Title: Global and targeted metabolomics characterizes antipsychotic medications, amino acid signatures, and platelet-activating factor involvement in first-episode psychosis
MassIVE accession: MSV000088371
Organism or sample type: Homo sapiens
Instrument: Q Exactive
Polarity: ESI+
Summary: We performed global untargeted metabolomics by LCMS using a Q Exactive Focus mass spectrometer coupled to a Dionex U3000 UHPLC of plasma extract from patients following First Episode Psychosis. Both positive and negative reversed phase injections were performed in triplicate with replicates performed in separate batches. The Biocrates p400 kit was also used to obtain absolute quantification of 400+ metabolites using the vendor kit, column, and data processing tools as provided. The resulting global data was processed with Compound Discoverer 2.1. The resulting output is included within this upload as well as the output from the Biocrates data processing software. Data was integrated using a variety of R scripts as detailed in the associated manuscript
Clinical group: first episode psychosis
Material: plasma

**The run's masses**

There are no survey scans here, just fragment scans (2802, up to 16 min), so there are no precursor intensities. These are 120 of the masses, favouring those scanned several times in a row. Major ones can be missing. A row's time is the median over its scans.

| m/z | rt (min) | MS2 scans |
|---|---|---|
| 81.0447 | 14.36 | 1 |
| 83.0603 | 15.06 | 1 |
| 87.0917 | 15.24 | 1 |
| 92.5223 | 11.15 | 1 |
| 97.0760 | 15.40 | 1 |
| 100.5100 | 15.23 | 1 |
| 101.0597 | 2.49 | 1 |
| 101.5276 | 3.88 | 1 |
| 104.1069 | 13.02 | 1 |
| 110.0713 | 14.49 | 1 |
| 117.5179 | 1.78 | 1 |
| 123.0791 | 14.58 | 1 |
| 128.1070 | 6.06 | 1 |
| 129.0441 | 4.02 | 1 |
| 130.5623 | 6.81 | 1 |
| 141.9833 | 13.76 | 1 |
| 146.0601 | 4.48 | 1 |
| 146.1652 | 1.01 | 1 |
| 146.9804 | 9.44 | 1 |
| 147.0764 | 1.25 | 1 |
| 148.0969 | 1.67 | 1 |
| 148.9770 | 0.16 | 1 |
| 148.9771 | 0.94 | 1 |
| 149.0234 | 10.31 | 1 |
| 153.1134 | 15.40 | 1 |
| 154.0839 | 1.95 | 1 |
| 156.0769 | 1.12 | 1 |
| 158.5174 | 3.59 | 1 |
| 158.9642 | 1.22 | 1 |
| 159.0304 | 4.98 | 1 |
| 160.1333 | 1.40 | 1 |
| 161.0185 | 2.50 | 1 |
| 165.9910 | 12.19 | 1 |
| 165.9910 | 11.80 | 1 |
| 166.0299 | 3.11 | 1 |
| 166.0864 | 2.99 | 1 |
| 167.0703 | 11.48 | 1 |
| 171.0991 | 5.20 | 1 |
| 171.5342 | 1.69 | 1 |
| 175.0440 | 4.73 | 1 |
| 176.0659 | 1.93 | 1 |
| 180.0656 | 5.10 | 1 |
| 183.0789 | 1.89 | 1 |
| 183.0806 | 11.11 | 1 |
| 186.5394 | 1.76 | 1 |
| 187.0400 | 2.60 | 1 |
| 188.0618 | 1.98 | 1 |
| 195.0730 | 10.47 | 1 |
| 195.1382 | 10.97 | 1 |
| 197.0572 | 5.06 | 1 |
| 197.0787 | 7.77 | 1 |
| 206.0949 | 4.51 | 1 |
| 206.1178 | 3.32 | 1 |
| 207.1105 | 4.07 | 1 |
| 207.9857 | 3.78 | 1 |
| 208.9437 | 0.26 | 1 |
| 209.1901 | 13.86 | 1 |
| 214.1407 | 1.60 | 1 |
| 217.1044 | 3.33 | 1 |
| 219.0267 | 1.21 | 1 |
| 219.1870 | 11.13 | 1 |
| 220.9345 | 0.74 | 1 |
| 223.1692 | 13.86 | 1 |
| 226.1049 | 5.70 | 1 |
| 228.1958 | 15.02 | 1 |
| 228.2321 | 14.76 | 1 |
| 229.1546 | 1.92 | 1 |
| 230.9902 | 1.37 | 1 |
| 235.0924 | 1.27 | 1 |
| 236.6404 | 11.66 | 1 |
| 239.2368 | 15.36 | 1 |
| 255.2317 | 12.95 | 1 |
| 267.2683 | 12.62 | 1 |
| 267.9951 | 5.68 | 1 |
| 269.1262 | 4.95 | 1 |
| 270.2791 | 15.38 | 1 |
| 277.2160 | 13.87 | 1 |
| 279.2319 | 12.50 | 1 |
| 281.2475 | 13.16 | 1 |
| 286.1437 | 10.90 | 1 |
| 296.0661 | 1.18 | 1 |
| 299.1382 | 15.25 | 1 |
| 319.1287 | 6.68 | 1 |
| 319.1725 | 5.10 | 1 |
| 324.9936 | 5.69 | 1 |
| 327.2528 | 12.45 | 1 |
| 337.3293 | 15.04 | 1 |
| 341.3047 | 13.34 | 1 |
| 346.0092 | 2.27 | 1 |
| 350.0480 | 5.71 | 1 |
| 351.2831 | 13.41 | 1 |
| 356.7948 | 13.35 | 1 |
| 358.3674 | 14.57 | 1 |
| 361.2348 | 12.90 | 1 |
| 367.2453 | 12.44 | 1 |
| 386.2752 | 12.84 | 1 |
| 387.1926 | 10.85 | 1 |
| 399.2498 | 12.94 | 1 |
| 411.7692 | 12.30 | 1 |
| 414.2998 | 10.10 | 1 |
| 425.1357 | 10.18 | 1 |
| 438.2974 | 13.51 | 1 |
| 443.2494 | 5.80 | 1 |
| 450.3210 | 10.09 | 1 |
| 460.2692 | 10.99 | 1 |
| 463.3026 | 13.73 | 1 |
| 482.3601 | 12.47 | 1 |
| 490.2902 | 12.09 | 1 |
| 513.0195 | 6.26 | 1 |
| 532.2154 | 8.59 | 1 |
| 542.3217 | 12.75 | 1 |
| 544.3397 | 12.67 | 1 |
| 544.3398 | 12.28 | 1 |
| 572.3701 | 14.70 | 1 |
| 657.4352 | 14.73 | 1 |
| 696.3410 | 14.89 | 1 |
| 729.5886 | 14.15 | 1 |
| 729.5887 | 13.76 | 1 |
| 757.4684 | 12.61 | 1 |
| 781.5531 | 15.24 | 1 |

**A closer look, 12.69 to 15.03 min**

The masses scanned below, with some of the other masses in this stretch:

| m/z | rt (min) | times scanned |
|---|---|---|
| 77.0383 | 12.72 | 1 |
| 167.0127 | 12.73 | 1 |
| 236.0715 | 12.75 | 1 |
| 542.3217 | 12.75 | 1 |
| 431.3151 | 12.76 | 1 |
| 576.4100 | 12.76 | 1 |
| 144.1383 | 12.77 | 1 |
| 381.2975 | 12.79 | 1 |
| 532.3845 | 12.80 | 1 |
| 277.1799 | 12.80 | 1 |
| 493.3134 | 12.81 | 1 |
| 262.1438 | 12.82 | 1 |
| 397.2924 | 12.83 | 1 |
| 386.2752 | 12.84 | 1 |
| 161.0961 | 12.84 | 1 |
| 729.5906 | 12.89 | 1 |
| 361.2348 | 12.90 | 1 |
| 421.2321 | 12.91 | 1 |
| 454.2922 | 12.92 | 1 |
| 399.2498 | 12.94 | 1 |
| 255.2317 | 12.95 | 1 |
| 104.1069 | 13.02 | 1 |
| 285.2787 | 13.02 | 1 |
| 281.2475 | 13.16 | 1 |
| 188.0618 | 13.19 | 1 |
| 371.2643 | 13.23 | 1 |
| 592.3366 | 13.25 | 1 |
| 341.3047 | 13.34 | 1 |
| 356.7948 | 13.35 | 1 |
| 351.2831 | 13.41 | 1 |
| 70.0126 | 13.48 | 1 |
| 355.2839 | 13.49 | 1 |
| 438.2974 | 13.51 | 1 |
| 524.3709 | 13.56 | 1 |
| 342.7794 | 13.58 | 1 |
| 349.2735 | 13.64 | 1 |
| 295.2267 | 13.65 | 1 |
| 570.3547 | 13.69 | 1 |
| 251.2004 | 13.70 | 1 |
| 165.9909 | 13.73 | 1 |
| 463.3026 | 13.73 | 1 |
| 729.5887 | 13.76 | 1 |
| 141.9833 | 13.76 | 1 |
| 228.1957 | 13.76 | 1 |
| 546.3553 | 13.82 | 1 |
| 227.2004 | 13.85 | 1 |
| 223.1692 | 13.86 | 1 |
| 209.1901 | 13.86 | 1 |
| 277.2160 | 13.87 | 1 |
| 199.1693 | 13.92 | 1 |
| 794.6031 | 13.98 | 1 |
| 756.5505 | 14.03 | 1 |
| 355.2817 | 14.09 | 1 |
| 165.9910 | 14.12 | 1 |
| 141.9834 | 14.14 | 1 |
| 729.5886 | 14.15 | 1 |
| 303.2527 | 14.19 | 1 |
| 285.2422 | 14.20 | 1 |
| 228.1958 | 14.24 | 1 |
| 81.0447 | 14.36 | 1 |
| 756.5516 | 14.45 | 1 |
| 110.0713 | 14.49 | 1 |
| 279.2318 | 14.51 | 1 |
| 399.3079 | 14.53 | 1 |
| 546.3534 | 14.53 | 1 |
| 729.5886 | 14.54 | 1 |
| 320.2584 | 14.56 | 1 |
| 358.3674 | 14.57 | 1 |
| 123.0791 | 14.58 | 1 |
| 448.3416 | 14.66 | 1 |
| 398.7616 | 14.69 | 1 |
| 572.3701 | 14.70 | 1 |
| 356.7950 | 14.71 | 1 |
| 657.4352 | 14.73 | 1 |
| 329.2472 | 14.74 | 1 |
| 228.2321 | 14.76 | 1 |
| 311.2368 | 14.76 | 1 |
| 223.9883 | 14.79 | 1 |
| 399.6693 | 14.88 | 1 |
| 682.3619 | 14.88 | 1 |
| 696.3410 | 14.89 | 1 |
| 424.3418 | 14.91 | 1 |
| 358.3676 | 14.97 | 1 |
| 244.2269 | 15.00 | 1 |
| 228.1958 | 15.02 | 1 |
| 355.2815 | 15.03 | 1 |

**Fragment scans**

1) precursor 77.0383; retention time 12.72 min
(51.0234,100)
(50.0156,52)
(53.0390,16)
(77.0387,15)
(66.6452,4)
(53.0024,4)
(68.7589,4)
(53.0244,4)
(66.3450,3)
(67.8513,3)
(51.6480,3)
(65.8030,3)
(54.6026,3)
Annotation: Ion formula probably C6H5+. Estimated probability 0.67.
Assigned peaks: 50.0156 C4H2+•; 51.0234 C4H3+ (C2H2 lost); 77.0387 C6H5+ (precursor)

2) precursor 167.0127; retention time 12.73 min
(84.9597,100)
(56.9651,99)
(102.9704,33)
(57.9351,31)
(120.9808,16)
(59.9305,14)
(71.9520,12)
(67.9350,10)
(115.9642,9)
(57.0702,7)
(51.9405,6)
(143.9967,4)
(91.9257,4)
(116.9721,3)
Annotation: Likely inorganic or metal-containing ion. Estimated probability 0.80.

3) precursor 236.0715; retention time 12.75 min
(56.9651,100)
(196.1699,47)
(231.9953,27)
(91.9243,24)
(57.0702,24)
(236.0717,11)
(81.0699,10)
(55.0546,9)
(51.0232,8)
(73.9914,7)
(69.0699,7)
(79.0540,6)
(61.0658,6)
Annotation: Likely calcium adduct ion: CaC12H15NNa+. Estimated probability 0.55.

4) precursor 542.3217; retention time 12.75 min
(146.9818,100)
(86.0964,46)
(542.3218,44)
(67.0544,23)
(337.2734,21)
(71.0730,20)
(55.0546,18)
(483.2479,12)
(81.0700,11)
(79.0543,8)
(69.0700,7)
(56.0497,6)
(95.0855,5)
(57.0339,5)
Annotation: Probably LPC 18:2, C26H50NO7P, as [M+Na]+. Estimated probability 0.83.
Assigned peaks: 55.0546 C4H7+; 56.0497 C3H6N+; 57.0339 C3H5O+; 67.0544 C5H7+; 69.0700 C5H9+; 79.0543 C6H7+; 81.0700 C6H9+; 86.0964 C5H12N+; 95.0855 C7H11+; 146.9818 C2H5NaO4P+; 337.2734 C21H37O3+; 483.2479 C23H41NaO7P+ (C3H9N lost); 542.3218 C26H50NNaO7P+ (precursor)

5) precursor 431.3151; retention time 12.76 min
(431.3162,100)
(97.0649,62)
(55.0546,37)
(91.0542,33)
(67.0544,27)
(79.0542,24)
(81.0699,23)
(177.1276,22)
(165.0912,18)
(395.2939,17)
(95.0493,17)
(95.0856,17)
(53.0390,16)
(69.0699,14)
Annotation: [M+H]+ of C27H42O4; a weak lead is CC(CCCC(C)C1CCC2C3C(O)CC4=CC(=O)CCC4(C)C3CCC12C)C(=O)O or something close to it. Estimated probability 0.59. Likely class: Steroids and steroid derivatives.
Assigned peaks: 53.0390 C4H5+; 55.0546 C4H7+; 67.0544 C5H7+; 69.0699 C5H9+; 79.0542 C6H7+; 81.0699 C6H9+; 91.0542 C7H7+; 95.0493 C6H7O+; 95.0856 C7H11+; 97.0649 C6H9O+; 165.0912 C10H13O2+; 177.1276 C12H17O+; 395.2939 C27H39O2+ (2 H2O lost); 431.3162 C27H43O4+ (precursor)
Structure candidates for C27H42O4 [M+H]+, most likely first: CC(CCCC(C)C1CCC2C3C(O)CC4=CC(=O)CCC4(C)C3CCC12C)C(=O)O, p=28%; Cryptogenin, CC(CO)CCC(=O)C(C)C1C(=O)CC2C3CC=C4CC(O)CCC4(C)C3CCC21C, p=4%; CC(CCCC(C)C1(O)CCC2C3CCC4=CC(=O)CCC4(C)C3CCC21C)C(=O)O, p=4%; CC(CCCC(C)C1C(O)CC2C3CC=C4CC(=O)CCC4(C)C3CCC21C)C(=O)O, p=3%; something else, p=61%

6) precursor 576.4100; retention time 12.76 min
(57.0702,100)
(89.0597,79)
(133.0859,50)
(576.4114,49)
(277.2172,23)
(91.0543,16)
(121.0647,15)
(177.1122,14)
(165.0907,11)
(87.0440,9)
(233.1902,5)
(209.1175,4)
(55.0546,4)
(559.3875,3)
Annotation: [M+NH4]+ of C30H54O9; best candidate, uncertain: Anapoe-X-114, CC(C)(C)CC(C)(C)c1ccc(OCCOCCOCCOCCOCCOCCOCCOCCO)cc1. Estimated probability 0.51.
Assigned peaks: 57.0702 C4H9+; 87.0440 C4H7O2+; 89.0597 C4H9O2+; 91.0543 C7H7+; 121.0647 C8H9O+; 133.0859 C6H13O3+; 165.0907 C10H13O2+; 177.1122 C8H17O4+; 209.1175 C12H17O3+; 233.1902 C16H25O+; 277.2172 C18H29O2+; 576.4114 C30H58NO9+ (precursor)
Structure candidates for C30H54O9 [M+NH4]+, most likely first: Anapoe-X-114, CC(C)(C)CC(C)(C)c1ccc(OCCOCCOCCOCCOCCOCCOCCOCCO)cc1, p=51%; CCCCCCCCc1ccc(OCCOCCOCCOCCOCCOCCOCCOCCO)cc1, p=11%; something else, p=38%

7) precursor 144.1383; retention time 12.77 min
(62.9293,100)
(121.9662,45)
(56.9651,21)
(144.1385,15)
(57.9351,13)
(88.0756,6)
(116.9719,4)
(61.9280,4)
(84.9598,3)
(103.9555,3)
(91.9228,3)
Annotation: Composition C8H18NO+; not identified further. This scan alone may not settle the call. Some main peaks are unassigned, so the spectrum may be mixed.

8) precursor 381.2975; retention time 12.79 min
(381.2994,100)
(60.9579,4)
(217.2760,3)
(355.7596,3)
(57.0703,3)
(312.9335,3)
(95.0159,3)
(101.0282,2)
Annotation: Composition C21H42NaO4+; not identified further. Another ion of the same compound would help confirm this.

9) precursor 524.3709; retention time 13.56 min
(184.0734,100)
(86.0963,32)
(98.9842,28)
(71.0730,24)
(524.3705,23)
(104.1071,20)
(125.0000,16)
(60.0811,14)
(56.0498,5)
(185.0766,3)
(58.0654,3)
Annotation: lysophosphatidylcholine; LPC 18:0; C26H54NO7P; [M+H]+. The spectrum gives chain length, not branching or attachment site.
Assigned peaks: 56.0498 C3H6N+; 60.0811 C3H10N+; 86.0963 C5H12N+; 98.9842 H4O4P+; 104.1071 C5H14NO+; 125.0000 C2H6O4P+; 184.0734 C5H15NO4P+; 524.3705 C26H55NO7P+ (precursor)

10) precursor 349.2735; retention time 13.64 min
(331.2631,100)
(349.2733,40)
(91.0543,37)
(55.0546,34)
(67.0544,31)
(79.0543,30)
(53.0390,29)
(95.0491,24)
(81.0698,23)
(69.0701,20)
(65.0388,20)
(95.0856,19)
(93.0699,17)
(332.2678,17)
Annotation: Composition C22H37O3+; not identified further. Estimated probability 1.00.
Assigned peaks: 53.0390 C4H5+; 55.0546 C4H7+; 65.0388 C5H5+; 67.0544 C5H7+; 69.0701 C5H9+; 79.0543 C6H7+; 81.0698 C6H9+; 91.0543 C7H7+; 93.0699 C7H9+; 95.0491 C6H7O+; 95.0856 C7H11+; 331.2631 C22H35O2+ (H2O lost); 349.2733 C22H37O3+ (precursor)
Structure candidates, most likely first: CCCCCCCCCCC=CC1=CC2CCC1(CCCC(=O)O)O2 as [M+H]+, p=4%; 7-[2-(3-hydroxydec-1-enyl)-5-oxocyclopentyl]heptanoic acid, CCCCCCCC(O)C=CC1CCC(=O)C1CCCCCCC(=O)O as [M+H-H2O]+, p=3%; CCCC=Cc1oc(CCCCCCCCCCC(=O)O)c(C)c1C as [M+H]+, p=3%; something else, p=90%

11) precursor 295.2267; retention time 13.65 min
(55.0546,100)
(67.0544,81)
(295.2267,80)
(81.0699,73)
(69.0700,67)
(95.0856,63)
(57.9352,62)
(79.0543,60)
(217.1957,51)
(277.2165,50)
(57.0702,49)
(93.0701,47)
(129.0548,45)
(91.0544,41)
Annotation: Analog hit: FA 18:2 | [M+H-H2O]+ | delta +31.9898 | +O2. 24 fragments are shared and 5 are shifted. That gives C18H31O3+. The formula is firmer than the structure.
Assigned peaks: 55.0546 C4H7+; 57.0702 C4H9+; 67.0544 C5H7+; 69.0700 C5H9+; 79.0543 C6H7+; 81.0699 C6H9+; 91.0544 C7H7+; 93.0701 C7H9+; 95.0856 C7H11+; 129.0548 C6H9O3+ (C12H22 lost); 295.2267 C18H31O3+ (precursor)

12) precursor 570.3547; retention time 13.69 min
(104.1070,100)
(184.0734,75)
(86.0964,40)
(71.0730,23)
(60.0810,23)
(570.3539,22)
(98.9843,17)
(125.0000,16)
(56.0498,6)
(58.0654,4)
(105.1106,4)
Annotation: lysophosphatidylcholine; LPC 22:5; C30H52NO7P; [M+H]+. The chain is known only by its carbons and double bonds.
Assigned peaks: 56.0498 C3H6N+; 58.0654 C3H8N+; 60.0810 C3H10N+; 86.0964 C5H12N+; 98.9843 H4O4P+; 104.1070 C5H14NO+; 125.0000 C2H6O4P+; 184.0734 C5H15NO4P+; 570.3539 C30H53NO7P+ (precursor)

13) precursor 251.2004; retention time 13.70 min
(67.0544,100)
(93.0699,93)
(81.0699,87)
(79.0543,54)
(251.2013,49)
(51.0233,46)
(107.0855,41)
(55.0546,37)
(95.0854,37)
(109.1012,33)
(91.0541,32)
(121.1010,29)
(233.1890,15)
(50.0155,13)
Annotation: Composition C16H27O2+; not identified further. Estimated probability 1.00.
Assigned peaks: 50.0155 C4H2+•; 51.0233 C4H3+; 55.0546 C4H7+ (C12H20O2 lost); 67.0544 C5H7+ (C11H20O2 lost); 79.0543 C6H7+ (C10H20O2 lost); 81.0699 C6H9+ (C10H18O2 lost); 91.0541 C7H7+ (C9H20O2 lost); 93.0699 C7H9+ (C9H18O2 lost); 95.0854 C7H11+ (C9H16O2 lost); 107.0855 C8H11+ (C8H16O2 lost); 109.1012 C8H13+ (C8H14O2 lost); 121.1010 C9H13+ (C7H14O2 lost); 251.2013 C16H27O2+ (precursor)

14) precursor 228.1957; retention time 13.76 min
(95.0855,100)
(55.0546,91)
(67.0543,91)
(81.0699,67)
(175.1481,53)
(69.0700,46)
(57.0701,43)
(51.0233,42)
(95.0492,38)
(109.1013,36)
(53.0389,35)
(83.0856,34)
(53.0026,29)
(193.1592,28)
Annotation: Composition C13H26NO2+; not identified further. Estimated probability 0.98.
Assigned peaks: 51.0233 C4H3+; 53.0026 C3HO+; 53.0389 C4H5+ (C9H21NO2 lost); 55.0546 C4H7+ (C9H19NO2 lost); 57.0701 C4H9+ (C9H17NO2 lost); 67.0543 C5H7+ (C8H19NO2 lost); 69.0700 C5H9+ (C8H17NO2 lost); 81.0699 C6H9+ (C7H17NO2 lost); 83.0856 C6H11+ (C7H15NO2 lost); 95.0492 C6H7O+; 95.0855 C7H11+ (C6H15NO2 lost); 109.1013 C8H13+ (C5H13NO2 lost); 175.1481 C13H19+ (2 H2O + NH3 lost); 193.1592 C13H21O+ (H2O + NH3 lost)

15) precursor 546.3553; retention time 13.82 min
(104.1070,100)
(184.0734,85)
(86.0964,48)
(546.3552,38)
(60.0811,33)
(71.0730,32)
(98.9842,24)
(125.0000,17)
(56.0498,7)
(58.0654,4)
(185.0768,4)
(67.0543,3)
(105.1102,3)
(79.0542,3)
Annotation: Level 3: LPC 20:3 | C28H52NO7P | [M+H]+. Double-bond position and branching are not determined.
Assigned peaks: 56.0498 C3H6N+; 58.0654 C3H8N+; 60.0811 C3H10N+; 86.0964 C5H12N+; 98.9842 H4O4P+; 104.1070 C5H14NO+; 125.0000 C2H6O4P+; 184.0734 C5H15NO4P+; 546.3552 C28H53NO7P+ (precursor)

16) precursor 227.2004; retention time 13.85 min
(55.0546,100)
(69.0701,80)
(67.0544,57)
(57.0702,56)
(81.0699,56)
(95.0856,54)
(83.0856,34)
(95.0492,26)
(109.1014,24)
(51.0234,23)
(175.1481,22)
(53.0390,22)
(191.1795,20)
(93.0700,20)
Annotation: Likely formula C14H26O2 ([M+H]+, ion C14H27O2+). Estimated probability 0.92. Likely class: Fatty Acyls.
Assigned peaks: 51.0234 C4H3+; 53.0390 C4H5+ (C10H22O2 lost); 55.0546 C4H7+ (C10H20O2 lost); 57.0702 C4H9+ (C10H18O2 lost); 67.0544 C5H7+ (C9H20O2 lost); 69.0701 C5H9+ (C9H18O2 lost); 81.0699 C6H9+ (C8H18O2 lost); 83.0856 C6H11+ (C8H16O2 lost); 93.0700 C7H9+; 95.0492 C6H7O+; 95.0856 C7H11+ (C7H16O2 lost); 109.1014 C8H13+ (C6H14O2 lost); 175.1481 C13H19+; 191.1795 C14H23+ (2 H2O lost)

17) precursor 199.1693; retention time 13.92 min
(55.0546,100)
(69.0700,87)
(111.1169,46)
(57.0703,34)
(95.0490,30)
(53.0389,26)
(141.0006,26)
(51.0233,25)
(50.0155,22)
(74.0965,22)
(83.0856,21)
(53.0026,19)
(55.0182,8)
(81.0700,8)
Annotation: Likely formula C12H22O2 ([M+H]+, ion C12H23O2+). Estimated probability 0.97.
Assigned peaks: 50.0155 C4H2+•; 51.0233 C4H3+; 53.0026 C3HO+; 53.0389 C4H5+ (C8H18O2 lost); 55.0182 C3H3O+ (C9H20O lost); 55.0546 C4H7+ (C8H16O2 lost); 57.0703 C4H9+ (C8H14O2 lost); 69.0700 C5H9+ (C7H14O2 lost); 81.0700 C6H9+ (C6H14O2 lost); 83.0856 C6H11+ (C6H12O2 lost); 95.0490 C6H7O+; 111.1169 C8H15+ (C4H8O2 lost)
Structure candidates for C12H22O2 [M+H]+, most likely first: Citronellyloxyacetaldehyde, CC(C)=CCCC(C)CCOCC=O, p=20%; Citronellyl acetate, CC(=O)OCCC(C)CCC=C(C)C, p=9%; something else, p=71%

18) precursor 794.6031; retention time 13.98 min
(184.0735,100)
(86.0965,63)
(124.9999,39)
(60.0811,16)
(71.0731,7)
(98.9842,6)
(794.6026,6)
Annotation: Lipid: PC O-38:5 (C46H84NO7P, [M+H]+). Sum composition; the individual chains are not resolved.
Assigned peaks: 60.0811 C3H10N+; 86.0965 C5H12N+; 98.9842 H4O4P+; 124.9999 C2H6O4P+; 184.0735 C5H15NO4P+; 794.6026 C46H85NO7P+ (precursor)

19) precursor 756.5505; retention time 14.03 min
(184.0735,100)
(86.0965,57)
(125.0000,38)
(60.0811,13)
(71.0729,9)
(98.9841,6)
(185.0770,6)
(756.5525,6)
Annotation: [M+H]+ of PC 34:3, C42H78NO8P (rule-based lipid annotation). Sum composition; the individual chains are not resolved.
Assigned peaks: 60.0811 C3H10N+; 86.0965 C5H12N+; 98.9841 H4O4P+; 125.0000 C2H6O4P+; 184.0735 C5H15NO4P+; 756.5525 C42H79NO8P+ (precursor)

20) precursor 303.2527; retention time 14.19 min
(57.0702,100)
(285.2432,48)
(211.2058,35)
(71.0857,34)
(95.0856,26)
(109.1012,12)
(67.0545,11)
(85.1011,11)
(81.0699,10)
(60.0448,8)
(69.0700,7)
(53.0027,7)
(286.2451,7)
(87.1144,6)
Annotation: C17H34O4, [M+H]+: MG 14:0 or an isomer (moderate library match). Branching and the place of the chain on the backbone are not determined. (monoacylglycerol).
Assigned peaks: 53.0027 C3HO+; 57.0702 C4H9+; 67.0545 C5H7+; 69.0700 C5H9+; 71.0857 C5H11+; 81.0699 C6H9+; 85.1011 C6H13+; 95.0856 C7H11+; 109.1012 C8H13+; 211.2058 C14H27O+ (C3H8O3 lost); 285.2432 C17H33O3+ (H2O lost)

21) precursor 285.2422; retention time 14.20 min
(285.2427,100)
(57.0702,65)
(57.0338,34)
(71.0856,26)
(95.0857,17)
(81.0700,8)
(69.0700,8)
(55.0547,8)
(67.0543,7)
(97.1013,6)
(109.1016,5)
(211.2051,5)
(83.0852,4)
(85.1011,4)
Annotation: Elutes with scan 20, and together they fit one molecule, C17H34O4, as [M+H]+ there and [M+H-H2O]+ here. So this ion is probably C17H33O3+.
Assigned peaks: 55.0547 C4H7+; 57.0338 C3H5O+; 57.0702 C4H9+; 67.0543 C5H7+; 69.0700 C5H9+; 71.0856 C5H11+; 81.0700 C6H9+; 83.0852 C6H11+; 85.1011 C6H13+; 95.0857 C7H11+ (C10H22O3 lost); 97.1013 C7H13+ (C10H20O3 lost); 109.1016 C8H13+ (C9H20O3 lost); 211.2051 C14H27O+ (C3H6O2 lost); 285.2427 C17H33O3+ (precursor)

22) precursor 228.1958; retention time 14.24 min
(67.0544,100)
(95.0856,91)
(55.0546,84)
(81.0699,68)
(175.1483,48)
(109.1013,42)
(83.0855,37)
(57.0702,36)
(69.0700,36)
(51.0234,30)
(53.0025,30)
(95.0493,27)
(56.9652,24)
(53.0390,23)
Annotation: Composition C13H26NO2+; not identified further. Estimated probability 0.98.
Assigned peaks: 51.0234 C4H3+; 53.0025 C3HO+; 53.0390 C4H5+ (C9H21NO2 lost); 55.0546 C4H7+ (C9H19NO2 lost); 57.0702 C4H9+ (C9H17NO2 lost); 67.0544 C5H7+ (C8H19NO2 lost); 69.0700 C5H9+ (C8H17NO2 lost); 81.0699 C6H9+ (C7H17NO2 lost); 83.0855 C6H11+ (C7H15NO2 lost); 95.0493 C6H7O+; 95.0856 C7H11+ (C6H15NO2 lost); 109.1013 C8H13+ (C5H13NO2 lost); 175.1483 C13H19+ (2 H2O + NH3 lost)

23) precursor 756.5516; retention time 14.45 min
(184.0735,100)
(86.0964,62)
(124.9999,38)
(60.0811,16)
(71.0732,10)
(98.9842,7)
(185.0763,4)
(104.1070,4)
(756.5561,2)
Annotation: Fragments are those of a phosphatidylcholine. Mass fits PC 34:3, C42H78NO8P, as [M+H]+. Only the total of carbons and double bonds is known.
Assigned peaks: 60.0811 C3H10N+; 86.0964 C5H12N+; 98.9842 H4O4P+; 124.9999 C2H6O4P+; 184.0735 C5H15NO4P+; 756.5561 C42H79NO8P+ (precursor)

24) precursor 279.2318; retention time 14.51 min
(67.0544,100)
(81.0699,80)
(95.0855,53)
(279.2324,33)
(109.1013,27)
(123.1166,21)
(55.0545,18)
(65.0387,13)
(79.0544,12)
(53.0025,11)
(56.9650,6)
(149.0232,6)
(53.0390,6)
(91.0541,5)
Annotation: Composition C18H31O2+; not identified further. Estimated probability 1.00. Likely class: Fatty Acyls.
Assigned peaks: 53.0025 C3HO+; 53.0390 C4H5+; 55.0545 C4H7+; 65.0387 C5H5+; 67.0544 C5H7+; 79.0544 C6H7+; 81.0699 C6H9+ (C12H22O2 lost); 91.0541 C7H7+ (C11H24O2 lost); 95.0855 C7H11+ (C11H20O2 lost); 109.1013 C8H13+ (C10H18O2 lost); 123.1166 C9H15+ (C9H16O2 lost); 279.2324 C18H31O2+ (precursor)

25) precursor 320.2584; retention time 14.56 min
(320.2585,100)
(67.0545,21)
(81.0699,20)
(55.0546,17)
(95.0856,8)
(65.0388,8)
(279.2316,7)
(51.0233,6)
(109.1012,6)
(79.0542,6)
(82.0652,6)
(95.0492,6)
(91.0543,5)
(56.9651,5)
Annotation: Composition C20H34NO2+; not identified further. Estimated probability 0.99.
Assigned peaks: 51.0233 C4H3+; 55.0546 C4H7+; 65.0388 C5H5+; 67.0545 C5H7+; 79.0542 C6H7+; 81.0699 C6H9+; 82.0652 C5H8N+; 91.0543 C7H7+; 95.0492 C6H7O+; 95.0856 C7H11+; 109.1012 C8H13+; 279.2316 C18H31O2+ (C2H3N lost); 320.2585 C20H34NO2+ (precursor)

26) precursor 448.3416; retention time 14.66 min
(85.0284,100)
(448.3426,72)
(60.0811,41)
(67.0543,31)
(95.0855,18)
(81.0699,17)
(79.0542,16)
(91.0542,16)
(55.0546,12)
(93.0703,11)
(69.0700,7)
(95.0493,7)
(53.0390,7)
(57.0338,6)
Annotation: C27H45NO4, seen as [M+H]+: CAR 20:4.
Assigned peaks: 55.0546 C4H7+; 57.0338 C3H5O+; 60.0811 C3H10N+; 67.0543 C5H7+; 69.0700 C5H9+; 79.0542 C6H7+; 81.0699 C6H9+; 85.0284 C4H5O2+; 91.0542 C7H7+; 93.0703 C7H9+; 95.0855 C7H11+; 448.3426 C27H46NO4+ (precursor)

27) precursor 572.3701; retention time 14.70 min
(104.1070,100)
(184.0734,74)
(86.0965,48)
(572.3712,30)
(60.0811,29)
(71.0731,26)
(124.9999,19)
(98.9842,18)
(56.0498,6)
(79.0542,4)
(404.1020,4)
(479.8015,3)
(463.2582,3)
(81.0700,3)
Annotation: Lipid: LPC 22:4 (C30H54NO7P, [M+H]+).
Assigned peaks: 56.0498 C3H6N+; 60.0811 C3H10N+; 86.0965 C5H12N+; 98.9842 H4O4P+; 104.1070 C5H14NO+; 124.9999 C2H6O4P+; 184.0734 C5H15NO4P+; 572.3712 C30H55NO7P+ (precursor)

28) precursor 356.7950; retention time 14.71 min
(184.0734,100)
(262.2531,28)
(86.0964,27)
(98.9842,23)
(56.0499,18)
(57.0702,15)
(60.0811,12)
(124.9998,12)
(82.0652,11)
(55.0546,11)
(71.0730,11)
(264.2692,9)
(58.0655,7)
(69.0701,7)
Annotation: Low-mass fragments fit 86.0964 C5H12N+, 82.0652 C5H8N+, 69.0701 C5H9+, 60.0811 C3H10N+, 58.0655 C3H8N+, 57.0702 C4H9+, 56.0499 C3H6N+, 55.0546 C4H7+. Formula: undetermined. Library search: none.

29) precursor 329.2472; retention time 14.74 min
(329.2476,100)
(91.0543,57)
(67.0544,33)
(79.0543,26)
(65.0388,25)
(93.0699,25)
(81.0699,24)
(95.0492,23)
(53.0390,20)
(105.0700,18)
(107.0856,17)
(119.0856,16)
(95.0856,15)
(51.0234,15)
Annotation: Tentative: FA 22:6 (C22H32O2, [M+H]+). The chain is known only by its carbons and double bonds. (fatty acid).
Assigned peaks: 67.0544 C5H7+; 79.0543 C6H7+; 81.0699 C6H9+; 91.0543 C7H7+; 93.0699 C7H9+; 95.0492 C6H7O+; 95.0856 C7H11+; 105.0700 C8H9+; 107.0856 C8H11+; 119.0856 C9H11+; 329.2476 C22H33O2+ (precursor)

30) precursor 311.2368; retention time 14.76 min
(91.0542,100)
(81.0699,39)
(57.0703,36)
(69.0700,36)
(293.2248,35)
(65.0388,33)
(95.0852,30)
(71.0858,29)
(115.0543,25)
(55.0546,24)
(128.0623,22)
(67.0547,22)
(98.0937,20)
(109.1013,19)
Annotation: Elutes with scan 29, and together they fit one molecule, C22H32O2, as [M+H]+ there and [M+H-H2O]+ here. That would make the ion C22H31O+.
Assigned peaks: 55.0546 C4H7+; 57.0703 C4H9+; 65.0388 C5H5+; 67.0547 C5H7+; 69.0700 C5H9+; 71.0858 C5H11+; 81.0699 C6H9+; 91.0542 C7H7+; 95.0852 C7H11+; 109.1013 C8H13+; 115.0543 C9H7+ (C13H24O lost); 128.0623 C10H8+•

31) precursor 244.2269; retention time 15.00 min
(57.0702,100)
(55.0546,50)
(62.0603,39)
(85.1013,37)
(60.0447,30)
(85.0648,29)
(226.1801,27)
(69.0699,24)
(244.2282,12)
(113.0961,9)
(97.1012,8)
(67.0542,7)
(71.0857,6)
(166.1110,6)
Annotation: Likely formula C14H29NO2 ([M+H]+, ion C14H30NO2+). Estimated probability 0.82.
Assigned peaks: 55.0546 C4H7+ (C10H23NO2 lost); 57.0702 C4H9+ (C10H21NO2 lost); 60.0447 C2H6NO+ (C12H24O lost); 62.0603 C2H8NO+ (C12H22O lost); 67.0542 C5H7+; 69.0699 C5H9+ (C9H21NO2 lost); 71.0857 C5H11+ (C9H19NO2 lost); 85.0648 C5H9O+ (C9H21NO lost); 85.1013 C6H13+ (C8H17NO2 lost); 97.1012 C7H13+ (C7H17NO2 lost); 113.0961 C7H13O+ (C7H17NO lost); 244.2282 C14H30NO2+ (precursor)

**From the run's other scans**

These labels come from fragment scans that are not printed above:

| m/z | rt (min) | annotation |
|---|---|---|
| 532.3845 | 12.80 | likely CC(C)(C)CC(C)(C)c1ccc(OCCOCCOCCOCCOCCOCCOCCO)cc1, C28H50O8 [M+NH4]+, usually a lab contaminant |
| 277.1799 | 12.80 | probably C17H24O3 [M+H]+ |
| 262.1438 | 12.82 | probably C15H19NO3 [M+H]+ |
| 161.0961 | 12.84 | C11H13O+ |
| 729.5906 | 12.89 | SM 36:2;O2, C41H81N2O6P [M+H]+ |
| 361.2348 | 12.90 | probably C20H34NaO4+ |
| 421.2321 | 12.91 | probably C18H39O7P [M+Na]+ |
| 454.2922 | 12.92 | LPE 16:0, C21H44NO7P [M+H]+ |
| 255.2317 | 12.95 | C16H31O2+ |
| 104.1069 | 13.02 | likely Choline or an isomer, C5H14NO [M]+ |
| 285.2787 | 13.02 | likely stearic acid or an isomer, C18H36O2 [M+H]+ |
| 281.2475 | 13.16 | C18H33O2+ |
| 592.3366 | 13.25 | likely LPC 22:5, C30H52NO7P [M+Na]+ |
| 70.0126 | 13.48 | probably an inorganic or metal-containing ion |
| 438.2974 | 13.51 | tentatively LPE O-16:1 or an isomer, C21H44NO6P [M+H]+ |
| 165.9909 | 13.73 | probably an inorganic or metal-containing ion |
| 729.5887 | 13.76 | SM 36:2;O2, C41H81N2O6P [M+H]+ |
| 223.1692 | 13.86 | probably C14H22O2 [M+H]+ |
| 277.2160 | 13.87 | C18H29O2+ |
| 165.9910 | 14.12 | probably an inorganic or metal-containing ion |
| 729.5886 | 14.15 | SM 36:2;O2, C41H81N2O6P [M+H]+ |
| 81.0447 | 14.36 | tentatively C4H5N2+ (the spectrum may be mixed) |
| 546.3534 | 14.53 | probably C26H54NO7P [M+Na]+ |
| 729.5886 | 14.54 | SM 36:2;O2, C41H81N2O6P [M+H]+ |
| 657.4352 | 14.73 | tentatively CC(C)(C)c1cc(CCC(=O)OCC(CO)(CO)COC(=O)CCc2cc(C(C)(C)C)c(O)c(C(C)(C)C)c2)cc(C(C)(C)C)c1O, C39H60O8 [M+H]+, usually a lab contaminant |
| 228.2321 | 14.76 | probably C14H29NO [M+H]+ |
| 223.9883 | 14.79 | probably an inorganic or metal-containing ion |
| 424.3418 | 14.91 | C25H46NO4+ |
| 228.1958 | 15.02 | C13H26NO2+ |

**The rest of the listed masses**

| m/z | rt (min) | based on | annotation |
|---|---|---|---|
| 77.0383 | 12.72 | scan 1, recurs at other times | tentatively C6H5+ (perhaps background, or a peak's tail) |
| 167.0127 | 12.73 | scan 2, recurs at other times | probably an inorganic or metal-containing ion (perhaps background, or a peak's tail) |
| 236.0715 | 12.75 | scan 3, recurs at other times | probably a calcium adduct ion (perhaps background, or a peak's tail) |
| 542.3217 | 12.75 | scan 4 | likely LPC 18:2, C26H50NO7P [M+Na]+ |
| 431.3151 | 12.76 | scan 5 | tentatively CC(CCCC(C)C1CCC2C3C(O)CC4=CC(=O)CCC4(C)C3CCC12C)C(=O)O or an isomer, C27H42O4 [M+H]+ |
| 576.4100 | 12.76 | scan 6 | tentatively Anapoe-X-114, C30H54O9 [M+NH4]+, usually a lab contaminant |
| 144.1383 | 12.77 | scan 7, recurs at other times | probably C8H18NO+ (the spectrum may be mixed) (perhaps background, or a peak's tail) |
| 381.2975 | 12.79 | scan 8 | probably C21H42NaO4+ |
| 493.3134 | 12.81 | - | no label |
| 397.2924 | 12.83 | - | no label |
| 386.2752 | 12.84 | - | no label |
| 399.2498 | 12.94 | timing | probably [M+H]+ of the molecule that gives 421.2321 (C18H39O7P) |
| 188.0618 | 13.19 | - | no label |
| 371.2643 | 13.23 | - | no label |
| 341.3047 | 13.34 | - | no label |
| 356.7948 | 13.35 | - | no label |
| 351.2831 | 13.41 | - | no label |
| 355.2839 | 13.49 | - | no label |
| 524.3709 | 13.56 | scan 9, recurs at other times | LPC 18:0, C26H54NO7P [M+H]+ (perhaps background, or a peak's tail) |
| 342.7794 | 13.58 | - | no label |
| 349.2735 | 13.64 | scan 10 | C22H37O3+ |
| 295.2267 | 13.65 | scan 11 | C18H31O3+ |
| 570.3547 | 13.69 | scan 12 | LPC 22:5, C30H52NO7P [M+H]+ |
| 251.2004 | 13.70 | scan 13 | C16H27O2+ |
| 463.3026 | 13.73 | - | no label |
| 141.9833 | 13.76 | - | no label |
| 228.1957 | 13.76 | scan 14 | C13H26NO2+ |
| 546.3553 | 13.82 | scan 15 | LPC 20:3, C28H52NO7P [M+H]+ |
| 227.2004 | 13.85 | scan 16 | probably C14H26O2 [M+H]+ |
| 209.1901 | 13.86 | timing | probably [M+H-H2O]+ of the molecule that gives 227.2004 (C14H26O2) |
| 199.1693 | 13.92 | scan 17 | probably C12H22O2 [M+H]+ |
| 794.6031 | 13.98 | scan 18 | PC O-38:5, C46H84NO7P [M+H]+ |
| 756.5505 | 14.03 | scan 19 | PC 34:3, C42H78NO8P [M+H]+ |
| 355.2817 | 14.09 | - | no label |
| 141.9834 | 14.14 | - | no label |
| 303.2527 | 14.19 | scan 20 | tentatively MG 14:0 or an isomer, C17H34O4 [M+H]+ |
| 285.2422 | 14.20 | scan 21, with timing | probably [M+H-H2O]+ of the molecule that gives 303.2527 (tentatively MG 14:0 or an isomer) |
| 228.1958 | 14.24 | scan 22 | C13H26NO2+ |
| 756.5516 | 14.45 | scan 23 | PC 34:3, C42H78NO8P [M+H]+ |
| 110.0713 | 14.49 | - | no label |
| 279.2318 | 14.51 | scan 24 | C18H31O2+ |
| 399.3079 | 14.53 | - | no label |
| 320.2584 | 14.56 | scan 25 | C20H34NO2+ |
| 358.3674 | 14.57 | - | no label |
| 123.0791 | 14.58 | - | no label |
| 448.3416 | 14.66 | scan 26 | putatively CAR 20:4, C27H45NO4 [M+H]+ |
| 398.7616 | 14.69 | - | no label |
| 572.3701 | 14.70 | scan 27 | LPC 22:4, C30H54NO7P [M+H]+ |
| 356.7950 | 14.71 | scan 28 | no label |
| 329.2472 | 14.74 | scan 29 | tentatively FA 22:6 or an isomer, C22H32O2 [M+H]+ |
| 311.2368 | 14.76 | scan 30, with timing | probably [M+H-H2O]+ of the molecule that gives 329.2472 (tentatively FA 22:6 or an isomer) |
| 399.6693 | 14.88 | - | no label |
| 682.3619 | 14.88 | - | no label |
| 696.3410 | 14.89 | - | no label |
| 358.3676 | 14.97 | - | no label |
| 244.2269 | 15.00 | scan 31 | probably C14H29NO2 [M+H]+ |
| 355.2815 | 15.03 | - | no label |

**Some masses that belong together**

- At 12.91 min, 2 masses probably come from one molecule, C18H39O7P: 421.2321 [M+Na]+ and 399.2498 [M+H]+.
- At 13.85 min, 2 masses probably come from one molecule, C14H26O2: 227.2004 [M+H]+ and 209.1901 [M+H-H2O]+.
- At 14.19 min, 2 masses probably come from one molecule, tentatively MG 14:0 or an isomer (C17H34O4): 303.2527 [M+H]+ and 285.2422 [M+H-H2O]+.
- At 14.74 min, 2 masses probably come from one molecule, tentatively FA 22:6 or an isomer (C22H32O2): 329.2472 [M+H]+ and 311.2368 [M+H-H2O]+.